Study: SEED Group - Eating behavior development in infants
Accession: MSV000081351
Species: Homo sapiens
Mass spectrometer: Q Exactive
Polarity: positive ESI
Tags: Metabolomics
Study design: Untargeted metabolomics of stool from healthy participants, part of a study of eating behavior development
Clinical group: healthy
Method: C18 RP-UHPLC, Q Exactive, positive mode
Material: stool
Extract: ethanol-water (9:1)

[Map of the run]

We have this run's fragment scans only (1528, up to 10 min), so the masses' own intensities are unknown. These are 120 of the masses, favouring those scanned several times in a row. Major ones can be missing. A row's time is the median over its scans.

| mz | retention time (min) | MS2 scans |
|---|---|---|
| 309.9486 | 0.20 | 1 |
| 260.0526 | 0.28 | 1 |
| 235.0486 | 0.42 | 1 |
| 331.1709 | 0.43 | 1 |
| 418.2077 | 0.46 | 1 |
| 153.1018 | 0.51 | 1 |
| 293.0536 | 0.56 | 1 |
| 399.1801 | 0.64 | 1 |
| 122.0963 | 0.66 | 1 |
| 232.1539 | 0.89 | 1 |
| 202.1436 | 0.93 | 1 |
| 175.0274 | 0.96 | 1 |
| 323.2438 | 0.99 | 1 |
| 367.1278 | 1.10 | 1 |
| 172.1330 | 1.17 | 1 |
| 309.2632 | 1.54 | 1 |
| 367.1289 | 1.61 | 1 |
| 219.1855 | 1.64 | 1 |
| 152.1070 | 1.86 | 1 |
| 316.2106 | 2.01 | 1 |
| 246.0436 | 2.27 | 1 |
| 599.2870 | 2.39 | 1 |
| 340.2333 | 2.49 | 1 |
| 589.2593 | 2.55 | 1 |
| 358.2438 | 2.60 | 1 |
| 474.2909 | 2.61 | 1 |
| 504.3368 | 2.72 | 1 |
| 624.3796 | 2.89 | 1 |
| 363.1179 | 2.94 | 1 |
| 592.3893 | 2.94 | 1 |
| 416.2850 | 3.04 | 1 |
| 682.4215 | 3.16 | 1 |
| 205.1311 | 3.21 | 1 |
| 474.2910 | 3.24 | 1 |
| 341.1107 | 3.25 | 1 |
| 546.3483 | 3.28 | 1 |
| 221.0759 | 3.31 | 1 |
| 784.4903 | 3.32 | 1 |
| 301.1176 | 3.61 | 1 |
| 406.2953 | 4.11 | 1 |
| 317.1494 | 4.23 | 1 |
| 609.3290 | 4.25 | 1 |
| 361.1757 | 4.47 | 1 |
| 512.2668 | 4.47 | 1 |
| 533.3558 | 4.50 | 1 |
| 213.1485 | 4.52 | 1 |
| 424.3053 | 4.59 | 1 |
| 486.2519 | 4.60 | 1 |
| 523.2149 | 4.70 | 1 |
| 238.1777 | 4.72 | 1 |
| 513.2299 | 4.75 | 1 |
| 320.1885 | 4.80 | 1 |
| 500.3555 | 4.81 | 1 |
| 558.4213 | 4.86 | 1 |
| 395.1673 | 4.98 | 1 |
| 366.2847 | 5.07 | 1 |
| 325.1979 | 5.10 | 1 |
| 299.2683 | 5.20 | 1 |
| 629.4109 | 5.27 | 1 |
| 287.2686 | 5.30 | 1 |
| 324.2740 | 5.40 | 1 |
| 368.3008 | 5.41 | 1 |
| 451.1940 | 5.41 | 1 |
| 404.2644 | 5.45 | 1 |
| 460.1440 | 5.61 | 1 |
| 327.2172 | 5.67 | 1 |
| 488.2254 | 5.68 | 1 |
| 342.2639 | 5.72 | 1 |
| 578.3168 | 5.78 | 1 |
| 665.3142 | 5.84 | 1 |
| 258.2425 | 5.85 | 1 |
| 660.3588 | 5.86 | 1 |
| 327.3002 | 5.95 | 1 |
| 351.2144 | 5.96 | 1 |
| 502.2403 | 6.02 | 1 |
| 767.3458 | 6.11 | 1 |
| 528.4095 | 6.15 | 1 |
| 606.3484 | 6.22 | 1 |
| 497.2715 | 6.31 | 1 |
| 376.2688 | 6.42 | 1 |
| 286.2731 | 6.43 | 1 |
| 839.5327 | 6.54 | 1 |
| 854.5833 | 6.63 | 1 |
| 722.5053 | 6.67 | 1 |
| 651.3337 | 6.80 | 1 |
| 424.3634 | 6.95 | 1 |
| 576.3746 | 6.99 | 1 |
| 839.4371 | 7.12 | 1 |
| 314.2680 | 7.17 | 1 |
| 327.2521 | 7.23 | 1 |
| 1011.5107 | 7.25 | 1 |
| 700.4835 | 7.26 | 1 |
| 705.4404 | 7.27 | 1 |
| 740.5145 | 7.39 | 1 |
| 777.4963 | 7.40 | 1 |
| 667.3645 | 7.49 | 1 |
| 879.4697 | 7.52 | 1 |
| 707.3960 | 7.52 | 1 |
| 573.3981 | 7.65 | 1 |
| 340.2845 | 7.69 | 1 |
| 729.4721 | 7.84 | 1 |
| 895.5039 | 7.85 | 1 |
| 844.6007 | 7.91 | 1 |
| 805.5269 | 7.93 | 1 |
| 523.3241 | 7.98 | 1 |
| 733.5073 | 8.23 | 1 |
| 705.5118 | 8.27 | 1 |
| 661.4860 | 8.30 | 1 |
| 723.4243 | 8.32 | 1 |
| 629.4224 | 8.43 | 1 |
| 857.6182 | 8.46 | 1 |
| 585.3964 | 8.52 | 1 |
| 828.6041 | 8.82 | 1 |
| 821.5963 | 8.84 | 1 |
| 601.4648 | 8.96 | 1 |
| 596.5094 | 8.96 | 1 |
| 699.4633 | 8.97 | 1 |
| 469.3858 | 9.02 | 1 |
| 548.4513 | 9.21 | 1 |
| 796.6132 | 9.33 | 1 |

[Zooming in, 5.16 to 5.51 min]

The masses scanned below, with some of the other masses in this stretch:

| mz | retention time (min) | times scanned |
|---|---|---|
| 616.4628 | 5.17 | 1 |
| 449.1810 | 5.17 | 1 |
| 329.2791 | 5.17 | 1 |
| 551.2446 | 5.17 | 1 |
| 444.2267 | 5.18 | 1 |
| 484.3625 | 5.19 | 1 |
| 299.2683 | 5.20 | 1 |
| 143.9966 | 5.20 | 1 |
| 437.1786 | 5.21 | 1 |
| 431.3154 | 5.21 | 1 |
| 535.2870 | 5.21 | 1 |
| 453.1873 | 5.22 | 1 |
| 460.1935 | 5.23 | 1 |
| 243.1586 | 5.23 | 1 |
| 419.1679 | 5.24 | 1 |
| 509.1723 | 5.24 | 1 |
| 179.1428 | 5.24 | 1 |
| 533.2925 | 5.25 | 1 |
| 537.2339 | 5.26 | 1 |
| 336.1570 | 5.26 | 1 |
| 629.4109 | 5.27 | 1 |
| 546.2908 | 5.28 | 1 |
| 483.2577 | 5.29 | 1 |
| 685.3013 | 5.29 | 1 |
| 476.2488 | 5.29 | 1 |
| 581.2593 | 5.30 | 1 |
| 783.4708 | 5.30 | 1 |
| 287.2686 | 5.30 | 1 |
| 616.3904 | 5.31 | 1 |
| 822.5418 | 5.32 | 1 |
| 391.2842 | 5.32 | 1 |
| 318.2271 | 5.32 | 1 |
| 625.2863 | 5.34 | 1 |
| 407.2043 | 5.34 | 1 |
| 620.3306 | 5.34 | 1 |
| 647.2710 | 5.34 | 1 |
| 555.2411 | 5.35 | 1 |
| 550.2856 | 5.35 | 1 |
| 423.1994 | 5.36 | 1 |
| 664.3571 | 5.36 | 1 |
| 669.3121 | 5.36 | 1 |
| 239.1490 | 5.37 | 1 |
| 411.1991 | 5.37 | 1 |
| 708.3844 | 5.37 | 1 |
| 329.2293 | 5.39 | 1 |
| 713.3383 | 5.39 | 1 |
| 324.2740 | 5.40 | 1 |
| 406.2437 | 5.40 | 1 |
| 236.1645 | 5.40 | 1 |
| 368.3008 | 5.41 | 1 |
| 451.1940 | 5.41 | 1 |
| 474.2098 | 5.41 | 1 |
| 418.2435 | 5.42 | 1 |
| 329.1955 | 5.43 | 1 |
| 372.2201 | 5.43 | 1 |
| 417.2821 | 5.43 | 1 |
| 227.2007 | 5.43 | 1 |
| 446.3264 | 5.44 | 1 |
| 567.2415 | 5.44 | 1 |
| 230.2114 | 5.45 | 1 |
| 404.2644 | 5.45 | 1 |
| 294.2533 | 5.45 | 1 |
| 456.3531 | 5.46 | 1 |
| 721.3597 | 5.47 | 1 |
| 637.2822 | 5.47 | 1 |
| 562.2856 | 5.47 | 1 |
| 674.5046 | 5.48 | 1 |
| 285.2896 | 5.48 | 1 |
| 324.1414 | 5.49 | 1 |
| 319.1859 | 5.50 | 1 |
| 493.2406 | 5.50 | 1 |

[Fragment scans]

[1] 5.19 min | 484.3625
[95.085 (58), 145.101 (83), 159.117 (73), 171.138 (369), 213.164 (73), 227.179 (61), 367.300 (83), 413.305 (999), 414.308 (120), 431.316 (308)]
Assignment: Ion C27H50NO6+, likely [M+NH4]+ of C27H46O6; structure open. Likely class: Steroids and steroid derivatives.
Candidates for C27H46O6 [M+NH4]+, with the chance of each:
  12% CC(CCC(O)C(C)C(=O)O)C1CCC2C3C(O)CC4CC(O)CCC4(C)C3CC(O)C12C
  6% CC(CCCC(C)(O)C(=O)O)C1CCC2C3C(O)CC4CC(O)CCC4(C)C3CC(O)C12C
  3% CC(CCC(O)C(C)C1C(O)CC2C3C(O)CC4CC(O)CCC4(C)C3CCC21C)C(=O)O
  79% something else
Peak formulas, by exact mass:
  95.085: C7H11+
  145.101: C11H13+
  159.117: C12H15+
  171.138: C10H19O2+
  213.164: C16H21+
  227.179: C17H23+
  367.300: C26H39O+
  413.305: C27H41O3+
  431.316: C27H43O4+ loss of 2 H2O + NH3

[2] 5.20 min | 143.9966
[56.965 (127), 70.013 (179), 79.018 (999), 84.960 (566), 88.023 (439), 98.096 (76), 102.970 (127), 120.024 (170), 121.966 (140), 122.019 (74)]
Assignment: Low-mass fragments fit 79.018 C5H3O+. Formula: undetermined. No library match.

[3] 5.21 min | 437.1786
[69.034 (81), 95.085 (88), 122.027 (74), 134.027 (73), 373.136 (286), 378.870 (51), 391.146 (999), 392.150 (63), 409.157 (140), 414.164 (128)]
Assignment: Low-mass fragments fit 95.085 C7H11+, 69.034 C4H5O+. Formula: undetermined. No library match.

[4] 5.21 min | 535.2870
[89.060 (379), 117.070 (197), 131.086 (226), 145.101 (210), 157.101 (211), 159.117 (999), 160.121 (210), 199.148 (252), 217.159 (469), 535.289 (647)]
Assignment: Low-mass fragments fit 159.117 C12H15+, 157.101 C12H13+, 145.101 C11H13+, 131.086 C10H11+, 117.070 C9H9+, 89.060 C4H9O2+. Commonly read as 89.060 (polyethylene glycol unit), though other structures fit. Formula: undetermined. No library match.

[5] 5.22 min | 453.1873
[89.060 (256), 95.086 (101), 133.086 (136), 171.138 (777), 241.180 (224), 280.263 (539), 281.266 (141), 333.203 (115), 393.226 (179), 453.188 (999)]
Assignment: Ion C24H30NaO7+, likely [M+Na]+ of C24H30O7; structure open. Another ion of the same compound would help confirm this.
Peak formulas, by exact mass:
  95.086: C7H11+
  171.138: C10H19O2+
  241.180: C14H25O3+
  453.188: C24H30NaO7+ precursor

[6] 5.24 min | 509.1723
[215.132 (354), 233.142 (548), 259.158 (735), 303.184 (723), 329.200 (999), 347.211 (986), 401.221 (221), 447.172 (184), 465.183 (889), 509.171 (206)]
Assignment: Neutral losses: CO2 to 465.183. Formula: undetermined. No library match.

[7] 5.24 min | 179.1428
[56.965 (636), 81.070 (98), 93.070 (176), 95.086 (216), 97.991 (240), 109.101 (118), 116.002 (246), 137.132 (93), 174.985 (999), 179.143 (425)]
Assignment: The ion is C12H19O+. Much of the strong signal is not assigned to this ion.

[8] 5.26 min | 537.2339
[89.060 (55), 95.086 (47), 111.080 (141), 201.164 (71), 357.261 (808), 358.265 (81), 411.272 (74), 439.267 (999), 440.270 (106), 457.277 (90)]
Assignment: Ion C22H42NaO11S+, likely [M+Na]+ of C22H42O11S; structure open. Likely class: Fatty Acyls.
Candidates for C22H42O11S [M+Na]+, with the chance of each:
  10% CCCCCCCCCCOCCOCCOCCOCCOC(=O)CC(C(=O)O)S(=O)(=O)O (in silico)
  6% CCCCCCCCCCOCCOCCOCCOCCOC(=O)C(CC(=O)O)S(=O)(=O)O (in silico)
  4% O=C(CC(C(=O)O)S(=O)(=O)O)OCCCCCCCCCCCCOCCOCCOCCO
  80% something else
Peak formulas, by exact mass:
  89.060: C4H9O2+
  95.086: C7H11+
  111.080: C7H11O+
  201.164: C15H21+
  357.261: C18H38NaO5+ loss of C4H4O6S
  411.272: C21H40NaO6+ loss of CH2O5S
  439.267: C22H40NaO7+ loss of H2O4S
  457.277: C22H42NaO8+ loss of SO3

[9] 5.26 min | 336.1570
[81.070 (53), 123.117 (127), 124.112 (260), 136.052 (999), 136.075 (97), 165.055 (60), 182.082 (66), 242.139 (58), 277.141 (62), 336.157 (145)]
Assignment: Tentative composition C15H27ClNO5+.
Candidates for C15H26ClNO5 [M+H]+, with the chance of each:
  15% CC1(C)CC(OC(=O)CCC(=O)O)CC(C)(C)N1OCCCl (in silico)
  85% something else
Peak formulas, by exact mass:
  81.070: C6H9+
  123.117: C9H15+
  124.112: C8H14N+
  136.052: C5H11ClNO+
  136.075: C8H10NO+
  165.055: C9H9O3+
  182.082: C9H12NO3+
  242.139: C12H20NO4+ loss of C3H7ClO
  336.157: C15H27ClNO5+ precursor

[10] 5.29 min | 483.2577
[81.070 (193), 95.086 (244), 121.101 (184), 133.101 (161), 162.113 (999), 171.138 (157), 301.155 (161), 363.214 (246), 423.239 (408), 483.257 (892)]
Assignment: Low-mass fragments fit 171.138 C10H19O2+, 162.113 C7H16NO3+, 121.101 C9H13+, 95.086 C7H11+, 81.070 C6H9+. Formula: undetermined. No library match.

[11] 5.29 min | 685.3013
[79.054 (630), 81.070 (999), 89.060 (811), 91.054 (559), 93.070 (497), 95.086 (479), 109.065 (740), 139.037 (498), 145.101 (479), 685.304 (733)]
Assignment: Low-mass fragments fit 145.101 C11H13+, 109.065 C7H9O+, 95.086 C7H11+, 93.070 C7H9+, 91.054 C7H7+, 89.060 C4H9O2+, 81.070 C6H9+, 79.054 C6H7+. Commonly read as 91.054 (benzyl or tropylium), 89.060 (polyethylene glycol unit), though other structures fit. Candidate ion formulas, none certain: C40H45O10+, score 0.36. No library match.

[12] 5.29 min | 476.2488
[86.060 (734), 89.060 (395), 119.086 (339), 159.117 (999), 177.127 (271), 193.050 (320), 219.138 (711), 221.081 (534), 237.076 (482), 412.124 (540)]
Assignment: Tentative composition C22H38NO10+. Another ion of the same compound would help confirm this.
Peak formulas, by exact mass:
  89.060: C4H9O2+
  119.086: C9H11+
  159.117: C12H15+
  177.127: C12H17O+
  193.050: C10H9O4+
  219.138: C14H19O2+
  221.081: C12H13O4+
  237.076: C12H13O5+

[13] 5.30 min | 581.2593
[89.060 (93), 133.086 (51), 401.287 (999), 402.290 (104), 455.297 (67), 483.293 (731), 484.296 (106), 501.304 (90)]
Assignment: Tentative composition C24H46NaO12S+.
Peak formulas, by exact mass:
  89.060: C4H9O2+
  401.287: C20H42NaO6+ loss of C4H4O6S
  455.297: C23H44NaO7+ loss of CH2O5S
  483.293: C24H44NaO8+ loss of H2O4S
  501.304: C24H46NaO9+ loss of SO3

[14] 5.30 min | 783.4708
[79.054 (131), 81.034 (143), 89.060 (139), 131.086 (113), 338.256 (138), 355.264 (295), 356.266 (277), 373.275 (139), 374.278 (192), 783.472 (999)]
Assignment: Tentatively CCCCCCCC(=O)OCCOCCOCCOCCOCCOCCOCCOCCOCCOCCOCCOCCOCCOCCO (C36H72O16, [M+Na]+). Likely class: Fatty Acyls. Another ion of the same compound would help confirm this.
Peak formulas, by exact mass:
  79.054: C6H7+
  81.034: C5H5O+
  89.060: C4H9O2+
  131.086: C10H11+
  355.264: C24H35O2+
  373.275: C24H37O3+
  783.472: C36H72NaO16+ precursor

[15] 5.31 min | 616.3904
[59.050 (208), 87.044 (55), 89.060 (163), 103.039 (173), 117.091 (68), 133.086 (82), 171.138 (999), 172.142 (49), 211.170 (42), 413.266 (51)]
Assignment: [M+NH4]+ of C28H54O13, probably CCCCCCCC(=O)OCCOCCOCCOCCOCCOCCOCCOCCOCCOCC(=O)O. Likely class: Carboxylic acids and derivatives.
Candidates for C28H54O13 [M+NH4]+, with the chance of each:
  74% CCCCCCCC(=O)OCCOCCOCCOCCOCCOCCOCCOCCOCCOCC(=O)O
  4% CCCCC(CC)C(=O)OCCOCCOCCOCCOCCOCCOCCOCCOCCOCC(=O)O
  22% something else
Peak formulas, by exact mass:
  59.050: C3H7O+
  87.044: C4H7O2+
  89.060: C4H9O2+
  103.039: C4H7O3+
  117.091: C6H13O2+
  171.138: C10H19O2+
  211.170: C13H23O2+

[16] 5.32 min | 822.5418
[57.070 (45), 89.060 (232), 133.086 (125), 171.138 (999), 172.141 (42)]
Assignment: [M+NH4]+ of C38H76O17, probably CCCCCCCC(=O)OCCOCCOCCOCCOCCOCCOCCOCCOCCOCCOCCOCCOCCOCCOCCO. Likely class: Fatty Acyls.
Candidates for C38H76O17 [M+NH4]+, with the chance of each:
  73% CCCCCCCC(=O)OCCOCCOCCOCCOCCOCCOCCOCCOCCOCCOCCOCCOCCOCCOCCO
  4% CCCCC(CC)C(=O)OCCOCCOCCOCCOCCOCCOCCOCCOCCOCCOCCOCCOCCOCCOCCO
  23% something else
Peak formulas, by exact mass:
  57.070: C4H9+
  89.060: C4H9O2+
  171.138: C10H19O2+

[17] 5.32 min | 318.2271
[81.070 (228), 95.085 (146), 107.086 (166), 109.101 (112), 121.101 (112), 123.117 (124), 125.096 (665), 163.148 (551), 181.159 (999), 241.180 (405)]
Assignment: Ion C16H32NO5+, likely [M+NH4]+ of C16H28O5; structure open.
Peak formulas, by exact mass:
  81.070: C6H9+
  95.085: C7H11+
  107.086: C8H11+
  109.101: C8H13+
  121.101: C9H13+
  123.117: C9H15+ loss of C7H17NO5
  125.096: C8H13O+ loss of C8H19NO4
  163.148: C12H19+
  181.159: C12H21O+ loss of C4H11NO4
  241.180: C14H25O3+ loss of C2H7NO2

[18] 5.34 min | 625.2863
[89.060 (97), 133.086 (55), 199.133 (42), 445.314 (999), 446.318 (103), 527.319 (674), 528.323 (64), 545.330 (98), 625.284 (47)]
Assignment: Ion C26H50NaO13S+, likely [M+Na]+ of C26H50O13S; structure open. Another ion of the same compound would help confirm this.
Peak formulas, by exact mass:
  89.060: C4H9O2+
  199.133: C11H19O3+
  445.314: C22H46NaO7+ loss of C4H4O6S
  527.319: C26H48NaO9+ loss of H2O4S
  545.330: C26H50NaO10+ loss of SO3
  625.284: C26H50NaO13S+ precursor

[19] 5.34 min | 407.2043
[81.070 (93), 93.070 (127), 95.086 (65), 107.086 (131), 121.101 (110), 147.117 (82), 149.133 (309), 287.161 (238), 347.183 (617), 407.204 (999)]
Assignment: Ion C20H32NaO7+, likely [M+Na]+ of C20H32O7; structure open.
Peak formulas, by exact mass:
  81.070: C6H9+
  93.070: C7H9+
  95.086: C7H11+
  107.086: C8H11+
  121.101: C9H13+
  147.117: C11H15+
  149.133: C11H17+
  287.161: C16H24NaO3+ loss of C4H8O4
  347.183: C18H28NaO5+ loss of C2H4O2
  407.204: C20H32NaO7+ precursor

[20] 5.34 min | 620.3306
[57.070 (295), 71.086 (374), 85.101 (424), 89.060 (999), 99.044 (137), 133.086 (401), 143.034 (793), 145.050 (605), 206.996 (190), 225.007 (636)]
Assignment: Elutes with scan 18, and the two masses fit one molecule, C26H50O13S, as [M+Na]+ there and [M+NH4]+ here. That would make the ion C26H54NO13S+.
Candidates for C26H50O13S [M+NH4]+, with the chance of each:
  6% CCCCCCCCCCOCCOCCOCCOCCOCCOCCOC(=O)C(CC(=O)O)S(=O)(=O)O (in silico)
  5% CCCCCCCCCCOCCOCCOCCOCCOCCOCCOC(=O)CC(C(=O)O)S(=O)(=O)O (in silico)
  89% something else
Peak formulas, by exact mass:
  57.070: C4H9+
  71.086: C5H11+
  85.101: C6H13+
  89.060: C4H9O2+
  99.044: C5H7O2+
  143.034: C6H7O4+
  145.050: C6H9O4+
  206.996: C6H7O6S+
  225.007: C6H9O7S+

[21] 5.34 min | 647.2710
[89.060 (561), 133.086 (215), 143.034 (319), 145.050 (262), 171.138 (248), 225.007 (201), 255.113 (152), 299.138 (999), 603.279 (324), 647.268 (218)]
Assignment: Low-mass fragments fit 171.138 C10H19O2+, 145.050 C6H9O4+, 143.034 C6H7O4+, 89.060 C4H9O2+. Commonly read as 89.060 (polyethylene glycol unit), though other structures fit. Formula: undetermined. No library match.

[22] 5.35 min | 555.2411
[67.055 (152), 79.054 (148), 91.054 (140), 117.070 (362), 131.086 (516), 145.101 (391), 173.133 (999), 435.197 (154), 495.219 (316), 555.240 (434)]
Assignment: Ion C25H40NaO12+, likely [M+Na]+ of C25H40O12; structure open. Another ion of the same compound would help confirm this.
Peak formulas, by exact mass:
  67.055: C5H7+
  79.054: C6H7+
  91.054: C7H7+
  117.070: C9H9+
  131.086: C10H11+
  145.101: C11H13+
  173.133: C13H17+
  435.197: C21H32NaO8+ loss of C4H8O4
  495.219: C23H36NaO10+ loss of C2H4O2
  555.240: C25H40NaO12+ precursor

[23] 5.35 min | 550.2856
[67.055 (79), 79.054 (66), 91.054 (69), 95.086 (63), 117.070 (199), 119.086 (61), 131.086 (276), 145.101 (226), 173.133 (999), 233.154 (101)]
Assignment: Elutes with scan 22, and the two masses fit one molecule, C25H40O12, as [M+Na]+ there and [M+NH4]+ here. So this ion is probably C25H44NO12+.
Peak formulas, by exact mass:
  67.055: C5H7+
  79.054: C6H7+
  91.054: C7H7+
  95.086: C7H11+
  117.070: C9H9+
  119.086: C9H11+
  131.086: C10H11+
  145.101: C11H13+
  173.133: C13H17+
  233.154: C15H21O2+

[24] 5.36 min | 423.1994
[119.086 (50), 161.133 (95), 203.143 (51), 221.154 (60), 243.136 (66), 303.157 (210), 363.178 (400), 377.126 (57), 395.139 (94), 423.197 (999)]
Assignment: Ion C20H32NaO8+, likely [M+Na]+ of C20H32O8; structure open.
Peak formulas, by exact mass:
  119.086: C9H11+
  161.133: C12H17+
  203.143: C14H19O+
  221.154: C14H21O2+
  243.136: C14H20NaO2+ loss of C6H12O6
  303.157: C16H24NaO4+ loss of C4H8O4
  363.178: C18H28NaO6+ loss of C2H4O2
  423.197: C20H32NaO8+ precursor

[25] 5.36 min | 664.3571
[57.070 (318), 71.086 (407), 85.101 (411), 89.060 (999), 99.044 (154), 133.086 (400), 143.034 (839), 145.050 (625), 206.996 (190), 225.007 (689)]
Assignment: Ion C28H58NO14S+, likely [M+NH4]+ of C28H54O14S; structure open. Likely class: Fatty Acyls.
Candidates for C28H54O14S [M+NH4]+, with the chance of each:
  5% CCCCCCCCCCOCCOCCOCCOCCOCCOCCOCCOC(=O)CC(C(=O)O)S(=O)(=O)O (in silico)
  5% CCCCCCCCCCOCCOCCOCCOCCOCCOCCOCCOC(=O)C(CC(=O)O)S(=O)(=O)O (in silico)
  90% something else
Peak formulas, by exact mass:
  57.070: C4H9+
  71.086: C5H11+
  85.101: C6H13+
  89.060: C4H9O2+
  99.044: C5H7O2+
  143.034: C6H7O4+
  145.050: C6H9O4+
  206.996: C6H7O6S+
  225.007: C6H9O7S+

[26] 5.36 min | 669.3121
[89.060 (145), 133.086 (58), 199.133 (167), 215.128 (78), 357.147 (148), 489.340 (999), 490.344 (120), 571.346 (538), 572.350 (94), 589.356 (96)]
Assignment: Appears at about the same time as scan 25, and together they fit one molecule, C28H54O14S, as [M+NH4]+ there and [M+Na]+ here. So this ion is probably C28H54NaO14S+.
Peak formulas, by exact mass:
  89.060: C4H9O2+
  199.133: C11H19O3+
  215.128: C11H19O4+
  489.340: C24H50NaO8+ loss of C4H4O6S
  571.346: C28H52NaO10+ loss of H2O4S
  589.356: C28H54NaO11+ loss of SO3

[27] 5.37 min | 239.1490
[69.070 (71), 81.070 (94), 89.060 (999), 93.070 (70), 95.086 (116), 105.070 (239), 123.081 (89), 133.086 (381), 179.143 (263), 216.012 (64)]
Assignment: [M+H]+ of C10H22O6, probably pentaethylene glycol, OCCOCCOCCOCCOCCO.
Candidates for C10H22O6 [M+H]+, with the chance of each:
  79% pentaethylene glycol, OCCOCCOCCOCCOCCO
  21% something else
Peak formulas, by exact mass:
  69.070: C5H9+
  81.070: C6H9+
  89.060: C4H9O2+ loss of C6H14O4
  93.070: C7H9+
  95.086: C7H11+
  105.070: C8H9+
  123.081: C8H11O+

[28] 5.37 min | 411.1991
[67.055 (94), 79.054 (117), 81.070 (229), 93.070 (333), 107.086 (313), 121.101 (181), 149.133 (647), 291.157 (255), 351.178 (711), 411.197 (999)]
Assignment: Ion C19H32NaO8+, likely [M+Na]+ of C19H32O8; structure open. Likely class: Carboxylic acids and derivatives.
Peak formulas, by exact mass:
  67.055: C5H7+
  79.054: C6H7+
  81.070: C6H9+
  93.070: C7H9+
  107.086: C8H11+
  121.101: C9H13+
  149.133: C11H17+
  291.157: C15H24NaO4+ loss of C4H8O4
  351.178: C17H28NaO6+ loss of C2H4O2
  411.197: C19H32NaO8+ precursor

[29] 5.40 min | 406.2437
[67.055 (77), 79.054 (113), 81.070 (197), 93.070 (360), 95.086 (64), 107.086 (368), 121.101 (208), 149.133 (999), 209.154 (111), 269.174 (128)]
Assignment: Appears at about the same time as scan 28, and together they fit one molecule, C19H32O8, as [M+Na]+ there and [M+NH4]+ here. That would make the ion C19H36NO8+.
Peak formulas, by exact mass:
  67.055: C5H7+
  79.054: C6H7+
  81.070: C6H9+
  93.070: C7H9+
  95.086: C7H11+
  107.086: C8H11+
  121.101: C9H13+
  149.133: C11H17+
  209.154: C13H21O2+ loss of C6H15NO6
  269.174: C15H25O4+ loss of C4H11NO4

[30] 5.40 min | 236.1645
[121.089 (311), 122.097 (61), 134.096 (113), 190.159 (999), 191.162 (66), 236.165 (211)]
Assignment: Ion C14H22NO2+, likely [M+H]+ of C14H21NO2; structure open. Likely class: Carboxylic acids and derivatives.
Candidates for C14H21NO2 [M+H]+, with the chance of each:
  11% 2-(2,6-dimethylanilino)-4-methylpentanoic acid, Cc1cccc(C)c1NC(CC(C)C)C(=O)O
  6% 2-(3,5-dimethylanilino)-4-methylpentanoic acid, Cc1cc(C)cc(NC(CC(C)C)C(=O)O)c1
  83% something else
Peak formulas, by exact mass:
  121.089: C8H11N+•
  122.097: C8H12N+ loss of C6H10O2
  134.096: C9H12N+ loss of C5H10O2
  190.159: C13H20N+ loss of CH2O2
  236.165: C14H22NO2+ precursor

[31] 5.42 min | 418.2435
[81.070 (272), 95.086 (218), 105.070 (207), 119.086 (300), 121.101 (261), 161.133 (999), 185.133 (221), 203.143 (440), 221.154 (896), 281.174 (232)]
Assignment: Elutes with scan 24, and the two masses fit one molecule, C20H32O8, as [M+Na]+ there and [M+NH4]+ here. That would make the ion C20H36NO8+.
Peak formulas, by exact mass:
  81.070: C6H9+
  95.086: C7H11+
  105.070: C8H9+
  119.086: C9H11+
  121.101: C9H13+
  161.133: C12H17+
  185.133: C14H17+
  203.143: C14H19O+
  221.154: C14H21O2+ loss of C6H15NO6
  281.174: C16H25O4+ loss of C4H11NO4

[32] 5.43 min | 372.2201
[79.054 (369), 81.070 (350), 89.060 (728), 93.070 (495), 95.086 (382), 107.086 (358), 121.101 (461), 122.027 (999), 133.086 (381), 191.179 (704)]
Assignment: Ion C19H34NO4S+, likely [M+H]+ of C19H33NO4S; structure open.
Candidates for C19H33NO4S [M+H]+, with the chance of each:
  10% CCCCCCCCCC=CC=CC(CC(=O)O)SCC(N)C(=O)O (in silico)
  90% something else
Peak formulas, by exact mass:
  79.054: C6H7+
  81.070: C6H9+
  93.070: C7H9+
  95.086: C7H11+
  107.086: C8H11+
  121.101: C9H13+
  122.027: C3H8NO2S+
  191.179: C14H23+ loss of C5H11NO4S

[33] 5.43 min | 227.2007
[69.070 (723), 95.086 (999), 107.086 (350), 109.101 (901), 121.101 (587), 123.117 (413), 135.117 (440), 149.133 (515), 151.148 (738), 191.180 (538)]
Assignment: Ion C14H27O2+, likely [M+H]+ of C14H26O2; structure open.
Peak formulas, by exact mass:
  69.070: C5H9+ loss of C9H18O2
  95.086: C7H11+ loss of C7H16O2
  107.086: C8H11+
  109.101: C8H13+ loss of C6H14O2
  121.101: C9H13+
  123.117: C9H15+ loss of C5H12O2
  149.133: C11H17+
  151.148: C11H19+ loss of C3H8O2
  191.180: C14H23+ loss of 2 H2O

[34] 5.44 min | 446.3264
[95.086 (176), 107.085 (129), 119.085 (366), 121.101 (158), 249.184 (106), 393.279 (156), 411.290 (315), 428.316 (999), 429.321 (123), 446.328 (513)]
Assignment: The ion is C27H44NO4+.
Peak formulas, by exact mass:
  95.086: C7H11+
  107.085: C8H11+
  119.085: C9H11+
  121.101: C9H13+
  249.184: C16H25O2+ loss of C11H19NO2
  393.279: C27H37O2+ loss of 2 H2O + NH3
  411.290: C27H39O3+ loss of H2O + NH3
  428.316: C27H42NO3+ loss of H2O
  446.328: C27H44NO4+ precursor

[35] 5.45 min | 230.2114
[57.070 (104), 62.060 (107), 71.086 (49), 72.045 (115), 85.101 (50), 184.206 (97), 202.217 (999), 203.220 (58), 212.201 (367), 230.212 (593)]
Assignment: Ion C13H28NO2+, likely [M+H]+ of C13H27NO2; structure open.
Peak formulas, by exact mass:
  57.070: C4H9+ loss of C9H19NO2
  62.060: C2H8NO+ loss of C11H20O
  71.086: C5H11+ loss of C8H17NO2
  72.045: C3H6NO+ loss of C10H22O
  85.101: C6H13+ loss of C7H15NO2
  184.206: C12H26N+ loss of CH2O2
  202.217: C12H28NO+ loss of CO
  212.201: C13H26NO+ loss of H2O
  230.212: C13H28NO2+ precursor

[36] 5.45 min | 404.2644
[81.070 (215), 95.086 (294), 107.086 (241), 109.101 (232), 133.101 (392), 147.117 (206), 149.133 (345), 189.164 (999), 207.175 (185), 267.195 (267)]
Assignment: Ion C20H38NO7+, likely [M+NH4]+ of C20H34O7; structure open.
Peak formulas, by exact mass:
  81.070: C6H9+
  95.086: C7H11+
  107.086: C8H11+
  109.101: C8H13+
  147.117: C11H15+
  149.133: C11H17+
  189.164: C14H21+
  207.175: C14H23O+ loss of C6H15NO6
  267.195: C16H27O3+ loss of C4H11NO4

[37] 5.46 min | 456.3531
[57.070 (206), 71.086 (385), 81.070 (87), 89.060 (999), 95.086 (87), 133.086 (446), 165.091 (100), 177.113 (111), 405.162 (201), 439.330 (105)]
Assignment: Ion C22H50NO8+, likely [M+NH4]+ of C22H46O8; structure open. Likely class: Organooxygen compounds.
Candidates for C22H46O8 [M+NH4]+, with the chance of each:
  37% CCCCCCCCOCCOCCOCCOCCOCCOCCOCCO
  6% CCCCC(CC)COCCOCCOCCOCCOCCOCCOCCO
  57% something else
Peak formulas, by exact mass:
  57.070: C4H9+
  71.086: C5H11+
  81.070: C6H9+
  89.060: C4H9O2+
  95.086: C7H11+
  165.091: C10H13O2+
  177.113: C8H17O4+

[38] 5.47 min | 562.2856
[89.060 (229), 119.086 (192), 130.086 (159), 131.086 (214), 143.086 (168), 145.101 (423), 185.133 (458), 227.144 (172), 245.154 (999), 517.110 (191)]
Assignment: Ion C26H44NO12+, likely [M+NH4]+ of C26H40O12; structure open.
Peak formulas, by exact mass:
  89.060: C4H9O2+
  119.086: C9H11+
  131.086: C10H11+
  143.086: C11H11+
  145.101: C11H13+
  185.133: C14H17+
  227.144: C16H19O+
  245.154: C16H21O2+

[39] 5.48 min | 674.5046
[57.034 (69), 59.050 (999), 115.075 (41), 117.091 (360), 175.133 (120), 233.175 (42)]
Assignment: [M+NH4]+ of C33H68O12: PPG (11), CC(O)COC(C)COC(C)COC(C)COC(C)COC(C)COC(C)COC(C)COC(C)COC(C)COC(C)CO. Likely class: Organooxygen compounds.
Candidates for C33H68O12 [M+NH4]+, with the chance of each:
  94% PPG (11), CC(O)COC(C)COC(C)COC(C)COC(C)COC(C)COC(C)COC(C)COC(C)COC(C)COC(C)CO
  6% something else
Peak formulas, by exact mass:
  57.034: C3H5O+
  59.050: C3H7O+
  115.075: C6H11O2+
  117.091: C6H13O2+
  175.133: C9H19O3+
  233.175: C12H25O4+

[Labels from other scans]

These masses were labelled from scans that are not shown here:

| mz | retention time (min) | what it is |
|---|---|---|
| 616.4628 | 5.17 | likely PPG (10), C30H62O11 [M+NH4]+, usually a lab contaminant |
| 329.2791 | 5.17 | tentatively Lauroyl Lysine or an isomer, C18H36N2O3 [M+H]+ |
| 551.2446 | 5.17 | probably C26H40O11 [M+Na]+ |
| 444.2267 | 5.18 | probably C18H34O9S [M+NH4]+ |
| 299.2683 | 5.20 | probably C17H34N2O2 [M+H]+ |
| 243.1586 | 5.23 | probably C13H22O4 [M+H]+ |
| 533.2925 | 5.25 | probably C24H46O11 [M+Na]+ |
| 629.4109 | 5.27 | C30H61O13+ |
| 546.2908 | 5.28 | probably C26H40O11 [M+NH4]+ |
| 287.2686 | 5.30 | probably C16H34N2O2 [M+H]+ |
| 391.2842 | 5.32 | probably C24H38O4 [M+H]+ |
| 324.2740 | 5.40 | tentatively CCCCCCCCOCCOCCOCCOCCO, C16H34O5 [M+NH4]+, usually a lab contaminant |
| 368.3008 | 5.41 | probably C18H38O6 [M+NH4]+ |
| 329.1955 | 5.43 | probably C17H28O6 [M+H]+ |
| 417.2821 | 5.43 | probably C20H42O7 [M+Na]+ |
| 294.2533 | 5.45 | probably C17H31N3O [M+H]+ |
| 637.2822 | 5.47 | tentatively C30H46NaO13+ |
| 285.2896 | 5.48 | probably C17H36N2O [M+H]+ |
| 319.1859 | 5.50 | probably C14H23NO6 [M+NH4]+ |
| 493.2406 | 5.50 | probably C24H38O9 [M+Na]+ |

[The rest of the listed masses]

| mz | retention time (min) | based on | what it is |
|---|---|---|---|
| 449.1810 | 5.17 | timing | probably [M+Na]+ of the molecule that gives 444.2267 (C18H34O9S) |
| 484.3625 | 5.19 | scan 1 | probably C27H46O6 [M+NH4]+ |
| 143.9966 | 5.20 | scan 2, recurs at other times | unknown (perhaps background, or a peak's tail) |
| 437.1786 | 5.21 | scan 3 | unknown |
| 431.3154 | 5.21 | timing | probably [M+H-2H2O]+ of the molecule that gives 484.3625 (C27H46O6) |
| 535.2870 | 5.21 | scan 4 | unknown |
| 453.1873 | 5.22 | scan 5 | probably C24H30O7 [M+Na]+ |
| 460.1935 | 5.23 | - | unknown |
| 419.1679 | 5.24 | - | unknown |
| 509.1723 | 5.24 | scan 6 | unknown |
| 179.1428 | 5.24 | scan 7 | probably C12H19O+ (the spectrum may be mixed) |
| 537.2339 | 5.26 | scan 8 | probably C22H42O11S [M+Na]+, in a PEG-type series, so probably a contaminant |
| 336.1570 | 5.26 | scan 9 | tentatively C15H27ClNO5+ |
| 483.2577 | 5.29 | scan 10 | unknown |
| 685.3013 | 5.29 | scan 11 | unknown |
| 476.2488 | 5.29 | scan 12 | tentatively C22H38NO10+ |
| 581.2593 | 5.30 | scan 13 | tentatively C24H46NaO12S+, in a PEG-type series, so probably a contaminant |
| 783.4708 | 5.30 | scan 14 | tentatively CCCCCCCC(=O)OCCOCCOCCOCCOCCOCCOCCOCCOCCOCCOCCOCCOCCOCCO, C36H72O16 [M+Na]+, usually a lab contaminant |
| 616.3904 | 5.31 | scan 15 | likely CCCCCCCC(=O)OCCOCCOCCOCCOCCOCCOCCOCCOCCOCC(=O)O, C28H54O13 [M+NH4]+, usually a lab contaminant |
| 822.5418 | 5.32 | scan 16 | likely CCCCCCCC(=O)OCCOCCOCCOCCOCCOCCOCCOCCOCCOCCOCCOCCOCCOCCOCCO, C38H76O17 [M+NH4]+, usually a lab contaminant |
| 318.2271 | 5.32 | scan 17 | probably C16H28O5 [M+NH4]+ |
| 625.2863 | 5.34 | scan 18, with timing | probably [M+Na]+ of the molecule that gives 620.3306 (C26H50O13S) |
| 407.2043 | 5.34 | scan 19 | probably C20H32O7 [M+Na]+ |
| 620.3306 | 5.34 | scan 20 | probably C26H50O13S [M+NH4]+ |
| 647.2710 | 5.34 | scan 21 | unknown |
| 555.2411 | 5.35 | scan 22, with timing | probably [M+Na]+ of the molecule that gives 550.2856 (C25H40O12) |
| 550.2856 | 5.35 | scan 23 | probably C25H40O12 [M+NH4]+ |
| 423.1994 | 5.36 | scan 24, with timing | probably [M+Na]+ of the molecule that gives 418.2435 (C20H32O8) |
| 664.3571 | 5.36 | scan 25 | probably C28H54O14S [M+NH4]+ |
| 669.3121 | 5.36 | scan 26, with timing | probably [M+Na]+ of the molecule that gives 664.3571 (C28H54O14S) |
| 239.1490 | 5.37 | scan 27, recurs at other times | likely pentaethylene glycol, C10H22O6 [M+H]+, usually a lab contaminant (perhaps background, or a peak's tail) |
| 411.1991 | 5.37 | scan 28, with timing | probably [M+Na]+ of the molecule that gives 406.2437 (C19H32O8) |
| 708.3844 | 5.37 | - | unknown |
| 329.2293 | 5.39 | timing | probably [M+Na]+ of the molecule that gives 324.2740 (tentatively CCCCCCCCOCCOCCOCCOCCO), usually a lab contaminant |
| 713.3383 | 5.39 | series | likely a PEG-type polymer or detergent, one of a series with steps of C2H4O |
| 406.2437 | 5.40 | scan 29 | probably C19H32O8 [M+NH4]+ |
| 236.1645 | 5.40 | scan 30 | probably C14H21NO2 [M+H]+ |
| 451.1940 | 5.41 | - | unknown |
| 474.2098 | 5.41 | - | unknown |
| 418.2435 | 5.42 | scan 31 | probably C20H32O8 [M+NH4]+ |
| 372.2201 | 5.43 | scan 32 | probably C19H33NO4S [M+H]+ |
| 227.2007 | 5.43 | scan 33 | probably C14H26O2 [M+H]+ |
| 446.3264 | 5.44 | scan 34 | C27H44NO4+ |
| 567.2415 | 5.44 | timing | probably [M+Na]+ of the molecule that gives 562.2856 (C26H40O12) |
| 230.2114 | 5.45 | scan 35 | probably C13H27NO2 [M+H]+ |
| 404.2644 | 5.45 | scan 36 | probably C20H34O7 [M+NH4]+ |
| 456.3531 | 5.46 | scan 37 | probably C22H46O8 [M+NH4]+ |
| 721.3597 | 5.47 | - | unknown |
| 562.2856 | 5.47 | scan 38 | probably C26H40O12 [M+NH4]+ |
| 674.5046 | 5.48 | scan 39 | PPG (11), C33H68O12 [M+NH4]+, usually a lab contaminant |
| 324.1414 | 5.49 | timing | probably [M+Na]+ of the molecule that gives 319.1859 (C14H23NO6) |

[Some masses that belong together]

- At 5.18 min, 2 masses probably come from one molecule, C18H34O9S: 444.2267 [M+NH4]+ and 449.1810 [M+Na]+.
- At 5.19 min, 2 masses probably come from one molecule, C27H46O6: 484.3625 [M+NH4]+ and 431.3154 [M+H-2H2O]+.
- At 5.34 min, 2 masses probably come from one molecule, C26H50O13S: 620.3306 [M+NH4]+ and 625.2863 [M+Na]+.
- At 5.35 min, 2 masses probably come from one molecule, C25H40O12: 550.2856 [M+NH4]+ and 555.2411 [M+Na]+.
- At 5.36 min, 2 masses probably come from one molecule, C28H54O14S: 664.3571 [M+NH4]+ and 669.3121 [M+Na]+.
- At 5.40 min, 2 masses probably come from one molecule, tentatively CCCCCCCCOCCOCCOCCOCCO (C16H34O5), usually a lab contaminant: 324.2740 [M+NH4]+ and 329.2293 [M+Na]+.
- At 5.40 min, 2 masses probably come from one molecule, C19H32O8: 406.2437 [M+NH4]+ and 411.1991 [M+Na]+.
- At 5.42 min, 2 masses probably come from one molecule, C20H32O8: 418.2435 [M+NH4]+ and 423.1994 [M+Na]+.
- At 5.47 min, 2 masses probably come from one molecule, C26H40O12: 562.2856 [M+NH4]+ and 567.2415 [M+Na]+.
- At 5.50 min, 2 masses probably come from one molecule, C14H23NO6: 319.1859 [M+NH4]+ and 324.1414 [M+Na]+.